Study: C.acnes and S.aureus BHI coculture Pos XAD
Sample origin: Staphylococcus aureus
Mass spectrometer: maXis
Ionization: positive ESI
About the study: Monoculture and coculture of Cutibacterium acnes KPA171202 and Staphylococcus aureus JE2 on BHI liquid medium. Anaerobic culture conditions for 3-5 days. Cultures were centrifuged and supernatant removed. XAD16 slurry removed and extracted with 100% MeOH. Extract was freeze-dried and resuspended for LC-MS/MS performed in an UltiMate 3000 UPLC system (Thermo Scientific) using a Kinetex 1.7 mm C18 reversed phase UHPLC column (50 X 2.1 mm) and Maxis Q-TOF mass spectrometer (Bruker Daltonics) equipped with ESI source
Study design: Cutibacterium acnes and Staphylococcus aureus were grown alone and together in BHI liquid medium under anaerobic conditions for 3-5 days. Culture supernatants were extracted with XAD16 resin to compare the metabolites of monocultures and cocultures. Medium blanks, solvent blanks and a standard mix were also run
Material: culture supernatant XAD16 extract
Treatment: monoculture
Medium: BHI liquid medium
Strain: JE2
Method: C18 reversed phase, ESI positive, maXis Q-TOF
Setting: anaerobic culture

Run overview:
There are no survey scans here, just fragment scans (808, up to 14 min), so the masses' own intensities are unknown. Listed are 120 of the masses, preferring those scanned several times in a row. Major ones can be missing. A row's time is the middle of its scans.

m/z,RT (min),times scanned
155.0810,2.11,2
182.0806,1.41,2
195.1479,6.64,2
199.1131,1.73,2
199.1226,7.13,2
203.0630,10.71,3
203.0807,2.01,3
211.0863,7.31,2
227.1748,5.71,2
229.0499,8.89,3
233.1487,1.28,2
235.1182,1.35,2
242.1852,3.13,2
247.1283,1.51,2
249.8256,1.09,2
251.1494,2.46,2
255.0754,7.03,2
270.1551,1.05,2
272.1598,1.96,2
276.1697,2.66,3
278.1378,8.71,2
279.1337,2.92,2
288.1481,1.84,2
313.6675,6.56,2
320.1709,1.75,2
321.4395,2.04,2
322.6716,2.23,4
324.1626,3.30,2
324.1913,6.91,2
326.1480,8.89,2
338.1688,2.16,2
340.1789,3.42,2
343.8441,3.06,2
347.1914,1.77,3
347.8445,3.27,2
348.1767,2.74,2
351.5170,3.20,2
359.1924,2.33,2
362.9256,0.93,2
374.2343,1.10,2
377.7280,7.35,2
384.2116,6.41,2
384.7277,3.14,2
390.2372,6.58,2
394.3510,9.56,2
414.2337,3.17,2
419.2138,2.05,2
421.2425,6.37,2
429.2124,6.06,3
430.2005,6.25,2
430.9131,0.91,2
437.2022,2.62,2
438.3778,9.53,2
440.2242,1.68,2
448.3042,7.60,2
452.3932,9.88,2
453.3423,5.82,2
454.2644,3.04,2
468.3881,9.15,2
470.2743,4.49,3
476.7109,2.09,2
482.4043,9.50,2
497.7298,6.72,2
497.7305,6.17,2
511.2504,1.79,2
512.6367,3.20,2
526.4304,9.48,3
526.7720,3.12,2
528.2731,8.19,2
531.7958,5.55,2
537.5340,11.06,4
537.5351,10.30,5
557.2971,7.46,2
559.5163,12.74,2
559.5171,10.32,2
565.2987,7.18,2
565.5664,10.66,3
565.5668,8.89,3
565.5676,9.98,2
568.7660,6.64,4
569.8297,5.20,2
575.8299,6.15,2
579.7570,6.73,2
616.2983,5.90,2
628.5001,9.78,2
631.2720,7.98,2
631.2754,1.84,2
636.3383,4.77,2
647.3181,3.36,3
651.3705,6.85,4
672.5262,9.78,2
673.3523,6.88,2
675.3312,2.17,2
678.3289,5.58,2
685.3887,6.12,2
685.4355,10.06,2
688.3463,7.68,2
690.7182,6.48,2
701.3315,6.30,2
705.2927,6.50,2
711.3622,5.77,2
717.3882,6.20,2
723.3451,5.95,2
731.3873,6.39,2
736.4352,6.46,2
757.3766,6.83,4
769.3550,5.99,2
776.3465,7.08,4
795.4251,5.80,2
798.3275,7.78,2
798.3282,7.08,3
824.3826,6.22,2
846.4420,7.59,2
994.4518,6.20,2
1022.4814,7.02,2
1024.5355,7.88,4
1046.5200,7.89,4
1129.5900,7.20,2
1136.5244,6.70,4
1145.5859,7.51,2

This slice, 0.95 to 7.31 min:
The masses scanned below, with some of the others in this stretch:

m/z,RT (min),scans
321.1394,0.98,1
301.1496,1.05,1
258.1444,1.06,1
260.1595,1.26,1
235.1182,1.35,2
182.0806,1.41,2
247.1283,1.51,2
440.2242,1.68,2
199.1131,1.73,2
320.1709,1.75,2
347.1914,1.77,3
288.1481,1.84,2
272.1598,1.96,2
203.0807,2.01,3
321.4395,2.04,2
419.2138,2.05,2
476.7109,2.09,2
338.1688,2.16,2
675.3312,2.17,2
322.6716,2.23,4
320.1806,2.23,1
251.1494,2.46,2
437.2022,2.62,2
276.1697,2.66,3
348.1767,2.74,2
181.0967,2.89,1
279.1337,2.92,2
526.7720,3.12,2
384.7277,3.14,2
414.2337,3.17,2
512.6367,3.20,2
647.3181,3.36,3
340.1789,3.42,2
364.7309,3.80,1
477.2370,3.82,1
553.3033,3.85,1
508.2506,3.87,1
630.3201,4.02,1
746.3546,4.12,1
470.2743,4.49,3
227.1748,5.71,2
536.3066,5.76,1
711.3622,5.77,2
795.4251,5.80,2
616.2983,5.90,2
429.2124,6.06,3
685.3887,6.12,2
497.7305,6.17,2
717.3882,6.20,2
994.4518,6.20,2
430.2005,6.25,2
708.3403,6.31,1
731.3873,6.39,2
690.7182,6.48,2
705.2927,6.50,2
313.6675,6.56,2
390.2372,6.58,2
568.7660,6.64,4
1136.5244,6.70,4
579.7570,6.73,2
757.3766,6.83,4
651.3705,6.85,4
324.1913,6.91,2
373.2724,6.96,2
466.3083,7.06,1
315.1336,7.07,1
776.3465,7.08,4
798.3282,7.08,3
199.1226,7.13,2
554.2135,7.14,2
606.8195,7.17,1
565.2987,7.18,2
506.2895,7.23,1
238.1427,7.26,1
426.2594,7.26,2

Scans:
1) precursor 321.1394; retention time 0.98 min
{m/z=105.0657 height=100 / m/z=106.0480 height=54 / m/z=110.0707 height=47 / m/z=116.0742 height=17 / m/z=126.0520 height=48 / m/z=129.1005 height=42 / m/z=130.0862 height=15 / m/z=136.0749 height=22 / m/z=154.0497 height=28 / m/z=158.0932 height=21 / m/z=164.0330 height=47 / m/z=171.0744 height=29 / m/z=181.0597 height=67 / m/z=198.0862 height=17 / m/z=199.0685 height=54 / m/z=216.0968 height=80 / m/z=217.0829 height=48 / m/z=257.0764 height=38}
Ion C11H21N4O7+, likely [M+H]+ of C11H20N4O7; structure open. Confidence 0.95. Likely class: Polypeptides.
Structure candidates for C11H20N4O7 [M+H]+, most likely first: Ser-Gln-Ser, NC(=O)CCC(NC(=O)C(N)CO)C(=O)NC(CO)C(=O)O: 35%; not listed: 65%
Peaks: 105.0657 C3H9N2O2+; 110.0707 C5H8N3+; 130.0862 C6H12NO2+; 136.0749 C8H10NO+; 154.0497 C7H8NO3+; 164.0330 C8H6NO3+; 181.0597 C8H9N2O3+; 198.0862 C8H12N3O3+; 216.0968 C8H14N3O4+; 257.0764 C10H13N2O6+

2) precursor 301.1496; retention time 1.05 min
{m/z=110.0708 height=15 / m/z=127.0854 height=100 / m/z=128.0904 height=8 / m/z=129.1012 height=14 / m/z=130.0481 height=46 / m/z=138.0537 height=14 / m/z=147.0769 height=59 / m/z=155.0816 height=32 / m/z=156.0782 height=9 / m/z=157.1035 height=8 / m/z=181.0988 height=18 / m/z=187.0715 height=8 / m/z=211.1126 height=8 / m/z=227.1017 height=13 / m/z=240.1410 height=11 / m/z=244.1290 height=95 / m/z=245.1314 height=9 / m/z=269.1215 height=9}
Ion C12H21N4O5+, likely [M+H]+ of C12H20N4O5; structure open. Confidence 0.96. Likely class: Polypeptides.
Structure candidates for C12H20N4O5 [M+H]+, most likely first: Gly-Pro-Gln, NCC(=O)N1CCCC1C(=O)NC(CCC(N)=O)C(=O)O: 49%; not listed: 51%
Peaks: 110.0708 C5H8N3+; 127.0854 C6H11N2O+; 129.1012 C6H13N2O+; 138.0537 C7H8NO2+; 147.0769 C5H11N2O3+; 155.0816 C7H11N2O2+; 187.0715 C7H11N2O4+; 227.1017 C10H15N2O4+; 244.1290 C10H18N3O4+

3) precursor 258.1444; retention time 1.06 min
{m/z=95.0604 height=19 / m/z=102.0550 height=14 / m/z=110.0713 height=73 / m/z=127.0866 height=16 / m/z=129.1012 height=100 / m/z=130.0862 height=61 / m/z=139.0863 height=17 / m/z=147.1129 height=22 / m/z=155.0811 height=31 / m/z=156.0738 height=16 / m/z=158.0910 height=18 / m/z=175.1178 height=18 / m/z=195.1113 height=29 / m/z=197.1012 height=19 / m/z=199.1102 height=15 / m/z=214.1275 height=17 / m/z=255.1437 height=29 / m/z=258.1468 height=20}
Ion C11H20N3O4+, likely [M+H]+ of C11H19N3O4; structure open. Confidence 0.71.
Peaks: 95.0604 C5H7N2+; 102.0550 C4H8NO2+; 110.0713 C5H8N3+; 127.0866 C6H11N2O+; 129.1012 C6H13N2O+; 130.0862 C6H12NO2+; 139.0863 C7H11N2O+; 147.1129 C6H15N2O2+; 155.0811 C7H11N2O2+; 158.0910 C6H12N3O2+; 195.1113 C10H15N2O2+; 258.1468 C11H20N3O4+ (precursor)

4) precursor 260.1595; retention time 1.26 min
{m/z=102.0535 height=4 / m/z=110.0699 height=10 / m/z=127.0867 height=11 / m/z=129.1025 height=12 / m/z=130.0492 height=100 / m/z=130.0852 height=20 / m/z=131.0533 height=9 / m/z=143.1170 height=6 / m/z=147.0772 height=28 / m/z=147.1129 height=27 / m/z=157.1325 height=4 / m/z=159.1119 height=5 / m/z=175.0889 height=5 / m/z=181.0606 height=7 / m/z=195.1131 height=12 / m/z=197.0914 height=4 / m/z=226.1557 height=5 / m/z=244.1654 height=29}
Ion C11H22N3O4+, likely [M+H]+ of C11H21N3O4; structure open. Confidence 0.96. Likely class: Carboxylic acids and derivatives.
Peaks: 127.0867 C6H11N2O+; 129.1025 C6H13N2O+; 130.0492 C5H8NO3+; 130.0852 C6H12NO2+; 143.1170 C7H15N2O+; 147.1129 C6H15N2O2+; 159.1119 C7H15N2O2+; 195.1131 C10H15N2O2+

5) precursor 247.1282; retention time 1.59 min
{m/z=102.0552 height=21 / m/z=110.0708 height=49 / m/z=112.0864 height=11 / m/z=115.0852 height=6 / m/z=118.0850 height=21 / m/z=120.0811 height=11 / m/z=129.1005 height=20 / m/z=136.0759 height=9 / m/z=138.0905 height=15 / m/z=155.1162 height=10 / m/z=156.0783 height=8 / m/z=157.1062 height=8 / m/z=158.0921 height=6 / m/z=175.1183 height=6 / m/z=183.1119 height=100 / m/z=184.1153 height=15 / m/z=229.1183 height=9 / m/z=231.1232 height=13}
Ion C10H19N2O5+, likely [M+H]+ of C10H18N2O5; structure open. This scan alone may not settle the call. Confidence 0.71.
Structure candidates for C10H18N2O5 [M+H]+, most likely first: H-glu-val-oh, CC(C)C(NC(=O)C(N)CCC(=O)O)C(=O)O: 14%; not listed: 86%
Peaks: 102.0552 C4H8NO2+; 118.0850 C5H12NO2+; 120.0811 C8H10N+; 136.0759 C8H10NO+; 138.0905 C8H12NO+; 183.1119 C9H15N2O2+; 229.1183 C10H17N2O4+

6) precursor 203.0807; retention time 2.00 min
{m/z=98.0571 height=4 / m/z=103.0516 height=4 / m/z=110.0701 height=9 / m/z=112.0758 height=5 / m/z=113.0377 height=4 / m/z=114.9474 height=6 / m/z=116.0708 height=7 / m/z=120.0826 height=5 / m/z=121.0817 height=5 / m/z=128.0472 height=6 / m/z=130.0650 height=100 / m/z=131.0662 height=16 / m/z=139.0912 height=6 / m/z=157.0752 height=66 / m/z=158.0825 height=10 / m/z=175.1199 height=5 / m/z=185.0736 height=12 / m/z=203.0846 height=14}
The ion is C11H11N2O2+. This ion alone may not settle the call. Confidence 0.98.
Peaks: 130.0650 C9H8N+; 157.0752 C10H9N2+; 158.0825 C10H10N2+•

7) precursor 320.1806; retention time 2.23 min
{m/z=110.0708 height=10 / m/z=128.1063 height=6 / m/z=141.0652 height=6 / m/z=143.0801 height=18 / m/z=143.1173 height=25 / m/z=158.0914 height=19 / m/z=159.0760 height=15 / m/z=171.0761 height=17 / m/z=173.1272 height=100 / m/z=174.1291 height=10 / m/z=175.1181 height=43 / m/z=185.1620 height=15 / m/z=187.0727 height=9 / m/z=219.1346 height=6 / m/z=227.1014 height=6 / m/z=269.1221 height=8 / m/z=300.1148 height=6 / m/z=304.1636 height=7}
Ion C13H26N3O6+, likely [M+H]+ of C13H25N3O6; structure open. Confidence 0.92.
Peaks: 110.0708 C5H8N3+; 128.1063 C7H14NO+; 141.0652 C6H9N2O2+; 143.0801 C6H11N2O2+; 143.1173 C7H15N2O+; 158.0914 C6H12N3O2+; 159.0760 C6H11N2O3+; 171.0761 C7H11N2O3+; 173.1272 C8H17N2O2+; 219.1346 C9H19N2O4+; 227.1014 C10H15N2O4+

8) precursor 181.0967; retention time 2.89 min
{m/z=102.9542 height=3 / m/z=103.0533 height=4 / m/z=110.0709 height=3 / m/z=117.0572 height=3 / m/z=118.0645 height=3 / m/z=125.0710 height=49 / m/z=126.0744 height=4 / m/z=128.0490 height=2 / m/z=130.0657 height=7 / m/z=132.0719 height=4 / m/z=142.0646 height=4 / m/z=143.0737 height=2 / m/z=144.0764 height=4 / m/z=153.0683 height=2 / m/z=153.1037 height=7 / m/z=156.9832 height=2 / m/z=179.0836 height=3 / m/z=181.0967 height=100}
The ion is C9H13N2O2+. Confidence 0.90.
Peaks: 103.0533 C8H7+; 118.0645 C8H8N+; 125.0710 C6H9N2O+; 128.0490 C9H6N+; 181.0967 C9H13N2O2+ (precursor)

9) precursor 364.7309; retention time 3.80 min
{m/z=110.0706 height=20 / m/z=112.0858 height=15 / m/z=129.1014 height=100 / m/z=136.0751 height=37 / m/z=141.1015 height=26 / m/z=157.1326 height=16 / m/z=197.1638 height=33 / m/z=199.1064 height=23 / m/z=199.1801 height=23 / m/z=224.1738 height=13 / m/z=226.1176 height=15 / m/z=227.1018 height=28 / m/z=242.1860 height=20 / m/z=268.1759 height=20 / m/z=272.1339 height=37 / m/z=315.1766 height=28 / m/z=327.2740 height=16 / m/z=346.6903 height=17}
Fragments with one fitting formula: 112.0858 C5H10N3+, 110.0706 C5H8N3+.

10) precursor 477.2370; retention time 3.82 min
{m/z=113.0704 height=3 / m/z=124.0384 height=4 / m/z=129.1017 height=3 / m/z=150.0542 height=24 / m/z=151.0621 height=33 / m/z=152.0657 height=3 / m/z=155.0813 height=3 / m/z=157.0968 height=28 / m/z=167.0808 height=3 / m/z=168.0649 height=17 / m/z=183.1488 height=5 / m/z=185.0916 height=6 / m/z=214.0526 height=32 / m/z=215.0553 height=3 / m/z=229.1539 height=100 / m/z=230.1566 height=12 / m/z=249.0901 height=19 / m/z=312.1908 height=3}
Ion C20H37N4O7S+, likely [M+H]+ of C20H36N4O7S; structure open. Confidence 0.91. Likely class: Polypeptides.
Structure candidates for C20H36N4O7S [M+H]+, most likely first: CCC(C)C(NC(=O)C1CCCN1C(=O)C(CCS(C)=O)NC(=O)C(N)C(C)O)C(=O)O (in silico): 8%; CC(C)CC(NC(=O)C1CCCN1C(=O)C(CCS(C)=O)NC(=O)C(N)C(C)O)C(=O)O (in silico): 3%; not listed: 89%
Peaks: 150.0542 C8H8NO2+; 151.0621 C8H9NO2+•; 157.0968 C7H13N2O2+; 168.0649 C8H10NO3+; 183.1488 C10H19N2O+; 185.0916 C8H13N2O3+; 214.0526 C9H12NO3S+; 229.1539 C11H21N2O3+

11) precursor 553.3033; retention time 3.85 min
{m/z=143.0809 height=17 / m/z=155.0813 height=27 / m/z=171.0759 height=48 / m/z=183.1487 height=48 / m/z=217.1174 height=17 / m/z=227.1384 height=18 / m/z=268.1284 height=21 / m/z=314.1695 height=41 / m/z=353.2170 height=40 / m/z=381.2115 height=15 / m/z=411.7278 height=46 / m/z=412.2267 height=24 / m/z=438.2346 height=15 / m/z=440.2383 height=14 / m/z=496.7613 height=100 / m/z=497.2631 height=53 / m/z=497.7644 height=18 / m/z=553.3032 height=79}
Tentative composition C30H41N4O6+. The call may need more than this one scan. Confidence 0.60.
Peaks: 143.0809 C6H11N2O2+; 155.0813 C7H11N2O2+; 171.0759 C7H11N2O3+; 183.1487 C10H19N2O+; 217.1174 C9H17N2O4+; 227.1384 C11H19N2O3+; 268.1284 C12H18N3O4+; 314.1695 C14H24N3O5+; 353.2170 C17H29N4O4+; 381.2115 C18H29N4O5+; 412.2267 C28H30NO2+; 440.2383 C24H32N4O4+•; 497.2631 C28H37N2O6+; 553.3032 C30H41N4O6+ (precursor)

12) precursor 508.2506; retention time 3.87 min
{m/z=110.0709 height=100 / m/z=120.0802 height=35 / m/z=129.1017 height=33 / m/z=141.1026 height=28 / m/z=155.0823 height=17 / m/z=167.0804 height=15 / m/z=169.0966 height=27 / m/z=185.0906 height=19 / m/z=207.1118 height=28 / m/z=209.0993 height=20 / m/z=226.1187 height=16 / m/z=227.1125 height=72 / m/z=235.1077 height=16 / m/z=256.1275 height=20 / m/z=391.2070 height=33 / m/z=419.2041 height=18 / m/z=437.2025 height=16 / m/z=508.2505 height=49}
Ion C22H34N7O7+, likely [M+H]+ of C22H33N7O7; structure open. Confidence 0.76.
Peaks: 110.0709 C5H8N3+; 120.0802 C8H10N+; 129.1017 C6H13N2O+; 141.1026 C7H13N2O+; 167.0804 C8H11N2O2+; 169.0966 C8H13N2O2+; 185.0906 C8H13N2O3+; 207.1118 C11H15N2O2+; 226.1187 C10H16N3O3+; 235.1077 C12H15N2O3+; 256.1275 C11H18N3O4+; 391.2070 C18H27N6O4+; 419.2041 C19H27N6O5+; 437.2025 C20H29N4O7+; 508.2505 C22H34N7O7+ (precursor)

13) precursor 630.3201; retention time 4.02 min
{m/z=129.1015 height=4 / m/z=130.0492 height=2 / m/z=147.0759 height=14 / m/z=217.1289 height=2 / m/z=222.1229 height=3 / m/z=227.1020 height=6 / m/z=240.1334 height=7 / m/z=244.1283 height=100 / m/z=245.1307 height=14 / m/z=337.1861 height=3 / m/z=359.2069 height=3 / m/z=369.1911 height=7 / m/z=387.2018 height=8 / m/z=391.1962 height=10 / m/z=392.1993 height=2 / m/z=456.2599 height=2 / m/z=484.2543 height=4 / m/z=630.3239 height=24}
Ion C30H44N7O8+, likely [M+H]+ of C30H43N7O8; structure open. Confidence 0.99. Likely class: Polypeptides.
Structure candidates for C30H43N7O8 [M+H]+, most likely first: NCCCCC(NC(=O)C1CCC(=O)N1)C(=O)NC(Cc1ccccc1)C(=O)N1CCCC1C(=O)NC(CCC(N)=O)C(=O)O (in silico): 23%; not listed: 77%
Peaks: 147.0759 C5H11N2O3+; 240.1334 C11H18N3O3+; 244.1283 C10H18N3O4+; 391.1962 C19H27N4O5+; 630.3239 C30H44N7O8+ (precursor)

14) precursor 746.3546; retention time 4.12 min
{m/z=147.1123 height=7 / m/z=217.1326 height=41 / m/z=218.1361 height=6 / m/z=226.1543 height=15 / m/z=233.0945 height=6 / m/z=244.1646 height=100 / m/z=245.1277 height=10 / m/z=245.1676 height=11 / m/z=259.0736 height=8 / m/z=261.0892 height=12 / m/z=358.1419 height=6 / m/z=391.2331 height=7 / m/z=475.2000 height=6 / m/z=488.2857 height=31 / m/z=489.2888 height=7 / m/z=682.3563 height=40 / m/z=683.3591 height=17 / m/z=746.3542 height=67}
Ion C35H52N7O9S+, likely [M+H]+ of C35H51N7O9S; structure open. Confidence 0.95. Likely class: Polypeptides.
Structure candidates for C35H51N7O9S [M+H]+, most likely first: CS(=O)CCC(NC(=O)C1CCC(=O)N1)C(=O)N1CCCC1C(=O)NC(Cc1ccccc1)C(=O)N1CCCC1C(=O)NC(CCCCN)C(=O)O (in silico): 20%; not listed: 80%
Peaks: 147.1123 C6H15N2O2+; 217.1326 C13H17N2O+; 226.1543 C11H20N3O2+; 244.1646 C11H22N3O3+; 245.1277 C14H17N2O2+; 746.3542 C35H52N7O9S+ (precursor)

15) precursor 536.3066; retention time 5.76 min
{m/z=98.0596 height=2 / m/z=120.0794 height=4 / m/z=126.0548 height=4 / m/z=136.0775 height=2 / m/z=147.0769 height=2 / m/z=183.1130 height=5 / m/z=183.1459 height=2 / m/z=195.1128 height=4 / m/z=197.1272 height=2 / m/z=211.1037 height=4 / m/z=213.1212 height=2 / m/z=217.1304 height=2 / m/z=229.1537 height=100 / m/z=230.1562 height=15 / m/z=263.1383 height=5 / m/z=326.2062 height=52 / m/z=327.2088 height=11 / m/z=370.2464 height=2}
Ion C26H42N5O7+, likely [M+H]+ of C26H41N5O7; structure open. Confidence 0.97. Likely class: Polypeptides.
Structure candidates for C26H41N5O7 [M+H]+, most likely first: CCC(C)C(NC(=O)C1CCCN1C(=O)C1CCCN1C(=O)C(NC(=O)C1CCC(=O)N1)C(C)C)C(=O)O (in silico): 10%; CC(C)CC(NC(=O)C1CCCN1C(=O)C1CCCN1C(=O)C(NC(=O)C1CCC(=O)N1)C(C)C)C(=O)O (in silico): 6%; not listed: 84%
Peaks: 126.0548 C6H8NO2+; 183.1130 C9H15N2O2+; 195.1128 C10H15N2O2+; 229.1537 C11H21N2O3+; 263.1383 C14H19N2O3+; 326.2062 C16H28N3O4+

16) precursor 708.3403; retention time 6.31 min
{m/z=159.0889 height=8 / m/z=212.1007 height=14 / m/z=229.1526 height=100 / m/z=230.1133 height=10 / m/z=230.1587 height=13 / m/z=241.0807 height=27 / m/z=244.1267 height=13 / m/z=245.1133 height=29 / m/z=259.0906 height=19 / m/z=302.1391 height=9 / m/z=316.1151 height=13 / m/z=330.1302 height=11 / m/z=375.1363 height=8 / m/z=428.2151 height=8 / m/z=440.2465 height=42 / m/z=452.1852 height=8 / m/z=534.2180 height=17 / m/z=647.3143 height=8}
No confident match or formula.

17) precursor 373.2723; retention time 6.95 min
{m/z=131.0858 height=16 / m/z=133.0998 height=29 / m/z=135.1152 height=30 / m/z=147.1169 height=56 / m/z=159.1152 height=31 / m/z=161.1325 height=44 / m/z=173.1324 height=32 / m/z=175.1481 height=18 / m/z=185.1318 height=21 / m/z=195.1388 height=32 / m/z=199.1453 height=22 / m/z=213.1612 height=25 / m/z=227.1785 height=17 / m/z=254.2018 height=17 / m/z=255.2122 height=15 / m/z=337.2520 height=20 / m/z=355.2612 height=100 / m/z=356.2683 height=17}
The ion is C24H37O3+. Confidence 1.00. Likely class: Steroids and steroid derivatives.
Peaks: 131.0858 C10H11+; 133.0998 C10H13+; 147.1169 C11H15+; 161.1325 C12H17+; 173.1324 C13H17+; 175.1481 C13H19+; 185.1318 C14H17+; 227.1785 C17H23+; 254.2018 C19H26+•; 337.2520 C24H33O+; 355.2612 C24H35O2+; 356.2683 C24H36O2+•

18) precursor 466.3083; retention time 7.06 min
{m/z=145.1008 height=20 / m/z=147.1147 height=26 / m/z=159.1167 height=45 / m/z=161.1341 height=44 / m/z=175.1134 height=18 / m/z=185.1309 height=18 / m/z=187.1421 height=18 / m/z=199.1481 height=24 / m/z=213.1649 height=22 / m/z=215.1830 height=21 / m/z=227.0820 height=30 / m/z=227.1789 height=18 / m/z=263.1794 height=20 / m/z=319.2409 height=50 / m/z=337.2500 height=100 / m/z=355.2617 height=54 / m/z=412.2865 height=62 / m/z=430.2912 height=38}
Fragments with one fitting formula: 159.1167 C12H15+, 145.1008 C11H13+.

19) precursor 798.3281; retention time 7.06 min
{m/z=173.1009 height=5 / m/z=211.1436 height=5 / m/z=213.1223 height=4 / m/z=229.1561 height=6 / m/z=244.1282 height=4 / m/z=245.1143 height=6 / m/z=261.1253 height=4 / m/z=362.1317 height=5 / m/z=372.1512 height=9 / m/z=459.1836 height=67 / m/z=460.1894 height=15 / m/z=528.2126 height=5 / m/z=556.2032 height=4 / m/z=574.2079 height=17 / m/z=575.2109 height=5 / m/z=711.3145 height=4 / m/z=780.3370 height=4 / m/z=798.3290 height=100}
Ion C35H49N7NaO13+, likely [M+Na]+ of C35H49N7O13; structure open. Confidence 0.88. Likely class: Polypeptides. This ion alone may not settle the call.
Peaks: 173.1009 C4H14N4NaO2+; 211.1436 C11H19N2O2+; 213.1223 C10H17N2O3+; 229.1561 C14H22NaO+; 798.3290 C35H49N7NaO13+ (precursor)

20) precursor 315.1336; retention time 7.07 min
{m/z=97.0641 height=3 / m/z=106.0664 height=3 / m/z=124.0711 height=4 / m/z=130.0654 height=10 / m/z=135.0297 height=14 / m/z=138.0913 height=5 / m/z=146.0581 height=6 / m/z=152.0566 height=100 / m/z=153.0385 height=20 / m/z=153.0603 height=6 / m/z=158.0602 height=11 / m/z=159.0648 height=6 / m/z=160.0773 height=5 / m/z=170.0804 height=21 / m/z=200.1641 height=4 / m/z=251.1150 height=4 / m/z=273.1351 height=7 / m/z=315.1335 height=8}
Ion C17H19N2O4+, likely [M+H]+ of C17H18N2O4; structure open. This scan alone may not settle the call. Confidence 0.74.
Peaks: 130.0654 C9H8N+; 138.0913 C8H12NO+; 152.0566 C7H8N2O2+•; 158.0602 C10H8NO+; 159.0648 C7H11O4+; 170.0804 C8H12NO3+; 315.1335 C17H19N2O4+ (precursor)

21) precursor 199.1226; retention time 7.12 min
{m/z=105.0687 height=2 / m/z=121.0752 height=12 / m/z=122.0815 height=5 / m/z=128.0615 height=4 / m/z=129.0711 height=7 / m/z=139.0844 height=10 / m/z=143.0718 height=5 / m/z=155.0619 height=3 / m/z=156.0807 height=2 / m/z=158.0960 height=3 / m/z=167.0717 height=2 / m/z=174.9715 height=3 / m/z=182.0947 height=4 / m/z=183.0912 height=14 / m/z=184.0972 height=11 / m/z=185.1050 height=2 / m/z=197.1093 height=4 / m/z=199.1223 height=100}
The ion is C13H15N2+. This scan alone may not settle the call.

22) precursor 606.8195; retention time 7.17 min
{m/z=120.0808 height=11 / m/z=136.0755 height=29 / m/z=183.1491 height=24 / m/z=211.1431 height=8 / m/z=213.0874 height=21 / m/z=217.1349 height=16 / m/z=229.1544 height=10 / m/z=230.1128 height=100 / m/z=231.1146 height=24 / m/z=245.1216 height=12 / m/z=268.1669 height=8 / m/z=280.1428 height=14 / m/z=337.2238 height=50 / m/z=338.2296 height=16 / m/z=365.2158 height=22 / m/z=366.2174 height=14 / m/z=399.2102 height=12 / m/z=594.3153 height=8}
Fragments with one fitting formula: 136.0755 C8H10NO+, 120.0808 C8H10N+.

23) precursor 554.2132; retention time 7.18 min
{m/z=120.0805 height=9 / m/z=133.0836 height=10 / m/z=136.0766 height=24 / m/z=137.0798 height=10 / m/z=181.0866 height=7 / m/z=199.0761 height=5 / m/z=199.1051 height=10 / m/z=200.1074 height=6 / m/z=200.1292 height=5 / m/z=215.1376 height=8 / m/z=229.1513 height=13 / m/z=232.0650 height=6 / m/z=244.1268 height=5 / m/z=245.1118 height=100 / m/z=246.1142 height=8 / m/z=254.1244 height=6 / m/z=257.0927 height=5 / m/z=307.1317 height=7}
Tentative composition C28H32N3O9+. This scan alone may not settle the call. Confidence 0.69.
Peaks: 120.0805 C8H10N+; 199.0761 C13H11O2+; 200.1074 C13H14NO+; 215.1376 C10H19N2O3+; 232.0650 C5H14NO9+; 245.1118 C10H17N2O5+; 257.0927 C14H13N2O3+; 307.1317 C20H19O3+

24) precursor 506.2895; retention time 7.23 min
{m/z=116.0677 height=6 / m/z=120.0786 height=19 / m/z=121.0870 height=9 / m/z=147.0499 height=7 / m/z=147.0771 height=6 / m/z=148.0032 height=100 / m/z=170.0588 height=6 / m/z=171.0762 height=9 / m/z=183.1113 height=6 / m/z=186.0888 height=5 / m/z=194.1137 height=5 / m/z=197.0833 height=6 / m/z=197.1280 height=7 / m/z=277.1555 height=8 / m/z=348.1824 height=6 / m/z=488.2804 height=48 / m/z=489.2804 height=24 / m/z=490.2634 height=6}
Ion C26H45NNaO5S+, likely [M+Na]+ of C26H45NO5S; structure open. Confidence 0.93.
Structure candidates for C26H45NO5S [M+Na]+, most likely first: CC(CCC(=O)NCCS(=O)(=O)O)C1CCC2C3C(O)CC4CCCCC4(C)C3CCC12C: 16%; Taurolithocholic acid, CC(CCC(=O)NCCS(=O)(=O)O)C1CCC2C3CCC4CC(O)CCC4(C)C3CCC12C: 11%; CC(CCC(=O)NCCS(=O)(=O)O)C1CCC2C3CCC4CCCCC4(C)C3CC(O)C12C (in silico): 3%; not listed: 70%
Peaks: 120.0786 C6H11NNa+; 147.0771 C8H12NaO+; 170.0588 C11H8NO+; 186.0888 C10H13NNaO+; 194.1137 C9H17NNaO2+; 197.0833 C7H17O4S+; 488.2804 C26H43NNaO4S+

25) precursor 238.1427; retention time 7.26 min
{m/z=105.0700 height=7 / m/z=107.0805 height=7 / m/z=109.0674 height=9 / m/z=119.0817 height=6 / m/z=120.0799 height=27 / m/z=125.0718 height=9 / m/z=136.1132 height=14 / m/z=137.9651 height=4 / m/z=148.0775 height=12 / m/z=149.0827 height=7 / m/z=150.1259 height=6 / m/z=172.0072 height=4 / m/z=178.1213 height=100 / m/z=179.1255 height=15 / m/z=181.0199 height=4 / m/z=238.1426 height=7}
Ion C13H20NO3+, likely [M+H]+ of C13H19NO3; structure open. This scan alone may not settle the call. Confidence 0.83.
Peaks: 105.0700 C8H9+; 120.0799 C8H10N+; 178.1213 C11H16NO+; 238.1426 C13H20NO3+ (precursor)

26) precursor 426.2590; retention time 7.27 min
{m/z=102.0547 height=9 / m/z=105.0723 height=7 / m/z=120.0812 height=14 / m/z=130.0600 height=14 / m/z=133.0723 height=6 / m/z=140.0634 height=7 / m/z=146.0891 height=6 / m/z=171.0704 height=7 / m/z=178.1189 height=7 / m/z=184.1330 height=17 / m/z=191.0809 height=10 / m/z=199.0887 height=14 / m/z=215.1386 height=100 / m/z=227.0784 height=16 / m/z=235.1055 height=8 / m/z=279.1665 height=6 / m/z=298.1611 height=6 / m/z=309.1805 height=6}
Tentative formulas, best first: C21H36N3O6+, score 0.11. Fragments with one fitting formula: 120.0812 C8H10N+, 102.0547 C4H8NO2+.

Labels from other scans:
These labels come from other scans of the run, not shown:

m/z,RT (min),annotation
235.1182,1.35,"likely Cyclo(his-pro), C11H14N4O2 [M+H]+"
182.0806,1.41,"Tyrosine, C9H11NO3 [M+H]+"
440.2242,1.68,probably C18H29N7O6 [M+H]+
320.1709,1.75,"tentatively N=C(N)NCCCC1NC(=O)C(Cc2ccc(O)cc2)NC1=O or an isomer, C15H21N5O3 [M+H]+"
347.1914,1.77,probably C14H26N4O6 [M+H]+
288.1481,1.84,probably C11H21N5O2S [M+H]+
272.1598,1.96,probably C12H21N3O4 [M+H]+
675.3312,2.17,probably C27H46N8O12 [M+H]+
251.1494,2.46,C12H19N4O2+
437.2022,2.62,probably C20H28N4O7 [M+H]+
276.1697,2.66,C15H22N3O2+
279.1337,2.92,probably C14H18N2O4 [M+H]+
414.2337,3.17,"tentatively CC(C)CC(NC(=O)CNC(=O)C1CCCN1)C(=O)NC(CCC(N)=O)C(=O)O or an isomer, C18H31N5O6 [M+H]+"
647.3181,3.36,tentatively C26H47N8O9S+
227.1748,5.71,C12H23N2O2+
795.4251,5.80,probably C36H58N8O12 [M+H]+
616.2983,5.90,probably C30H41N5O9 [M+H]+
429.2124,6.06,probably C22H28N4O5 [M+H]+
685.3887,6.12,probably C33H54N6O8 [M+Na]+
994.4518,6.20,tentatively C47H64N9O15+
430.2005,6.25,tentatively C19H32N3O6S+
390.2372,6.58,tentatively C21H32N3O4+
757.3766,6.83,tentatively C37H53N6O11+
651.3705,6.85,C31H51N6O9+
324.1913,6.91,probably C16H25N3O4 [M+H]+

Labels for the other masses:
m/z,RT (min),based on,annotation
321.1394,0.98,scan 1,probably C11H20N4O7 [M+H]+
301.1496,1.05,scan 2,probably C12H20N4O5 [M+H]+
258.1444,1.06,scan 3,probably C11H19N3O4 [M+H]+
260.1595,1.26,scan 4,probably C11H21N3O4 [M+H]+
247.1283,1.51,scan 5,probably C10H18N2O5 [M+H]+
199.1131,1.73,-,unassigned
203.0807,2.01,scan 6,probably C11H11N2O2+
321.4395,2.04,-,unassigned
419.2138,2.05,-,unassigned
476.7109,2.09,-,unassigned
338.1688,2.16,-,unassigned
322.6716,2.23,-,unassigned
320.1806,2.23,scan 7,probably C13H25N3O6 [M+H]+
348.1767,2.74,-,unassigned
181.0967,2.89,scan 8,C9H13N2O2+
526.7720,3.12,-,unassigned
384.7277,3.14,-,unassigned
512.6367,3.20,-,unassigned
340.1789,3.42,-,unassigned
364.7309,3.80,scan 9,unassigned
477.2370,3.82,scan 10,probably C20H36N4O7S [M+H]+
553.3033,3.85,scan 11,tentatively C30H41N4O6+
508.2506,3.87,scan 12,probably C22H33N7O7 [M+H]+
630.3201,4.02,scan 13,probably C30H43N7O8 [M+H]+
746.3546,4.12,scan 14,probably C35H51N7O9S [M+H]+
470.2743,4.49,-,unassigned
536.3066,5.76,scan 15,probably C26H41N5O7 [M+H]+
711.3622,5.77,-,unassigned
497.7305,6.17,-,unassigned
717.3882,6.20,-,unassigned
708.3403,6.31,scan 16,unassigned
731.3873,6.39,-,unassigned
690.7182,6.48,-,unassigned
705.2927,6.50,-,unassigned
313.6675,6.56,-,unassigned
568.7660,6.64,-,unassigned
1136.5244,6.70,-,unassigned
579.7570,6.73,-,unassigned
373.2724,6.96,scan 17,C24H37O3+
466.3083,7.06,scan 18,unassigned
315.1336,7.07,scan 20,probably C17H18N2O4 [M+H]+
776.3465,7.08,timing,probably [M+H]+ of the molecule that gives 798.3282 (C35H49N7O13)
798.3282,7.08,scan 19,probably C35H49N7O13 [M+Na]+
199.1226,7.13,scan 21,probably C13H15N2+
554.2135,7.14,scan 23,tentatively C28H32N3O9+
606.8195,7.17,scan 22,unassigned
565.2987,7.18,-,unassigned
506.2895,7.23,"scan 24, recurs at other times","probably C26H45NO5S [M+Na]+ (perhaps background, or a peak's tail)"
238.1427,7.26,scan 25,probably C13H19NO3 [M+H]+
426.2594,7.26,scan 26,unassigned

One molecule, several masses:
- At 7.08 min, 2 masses probably come from one molecule, C35H49N7O13: 798.3282 [M+Na]+ and 776.3465 [M+H]+.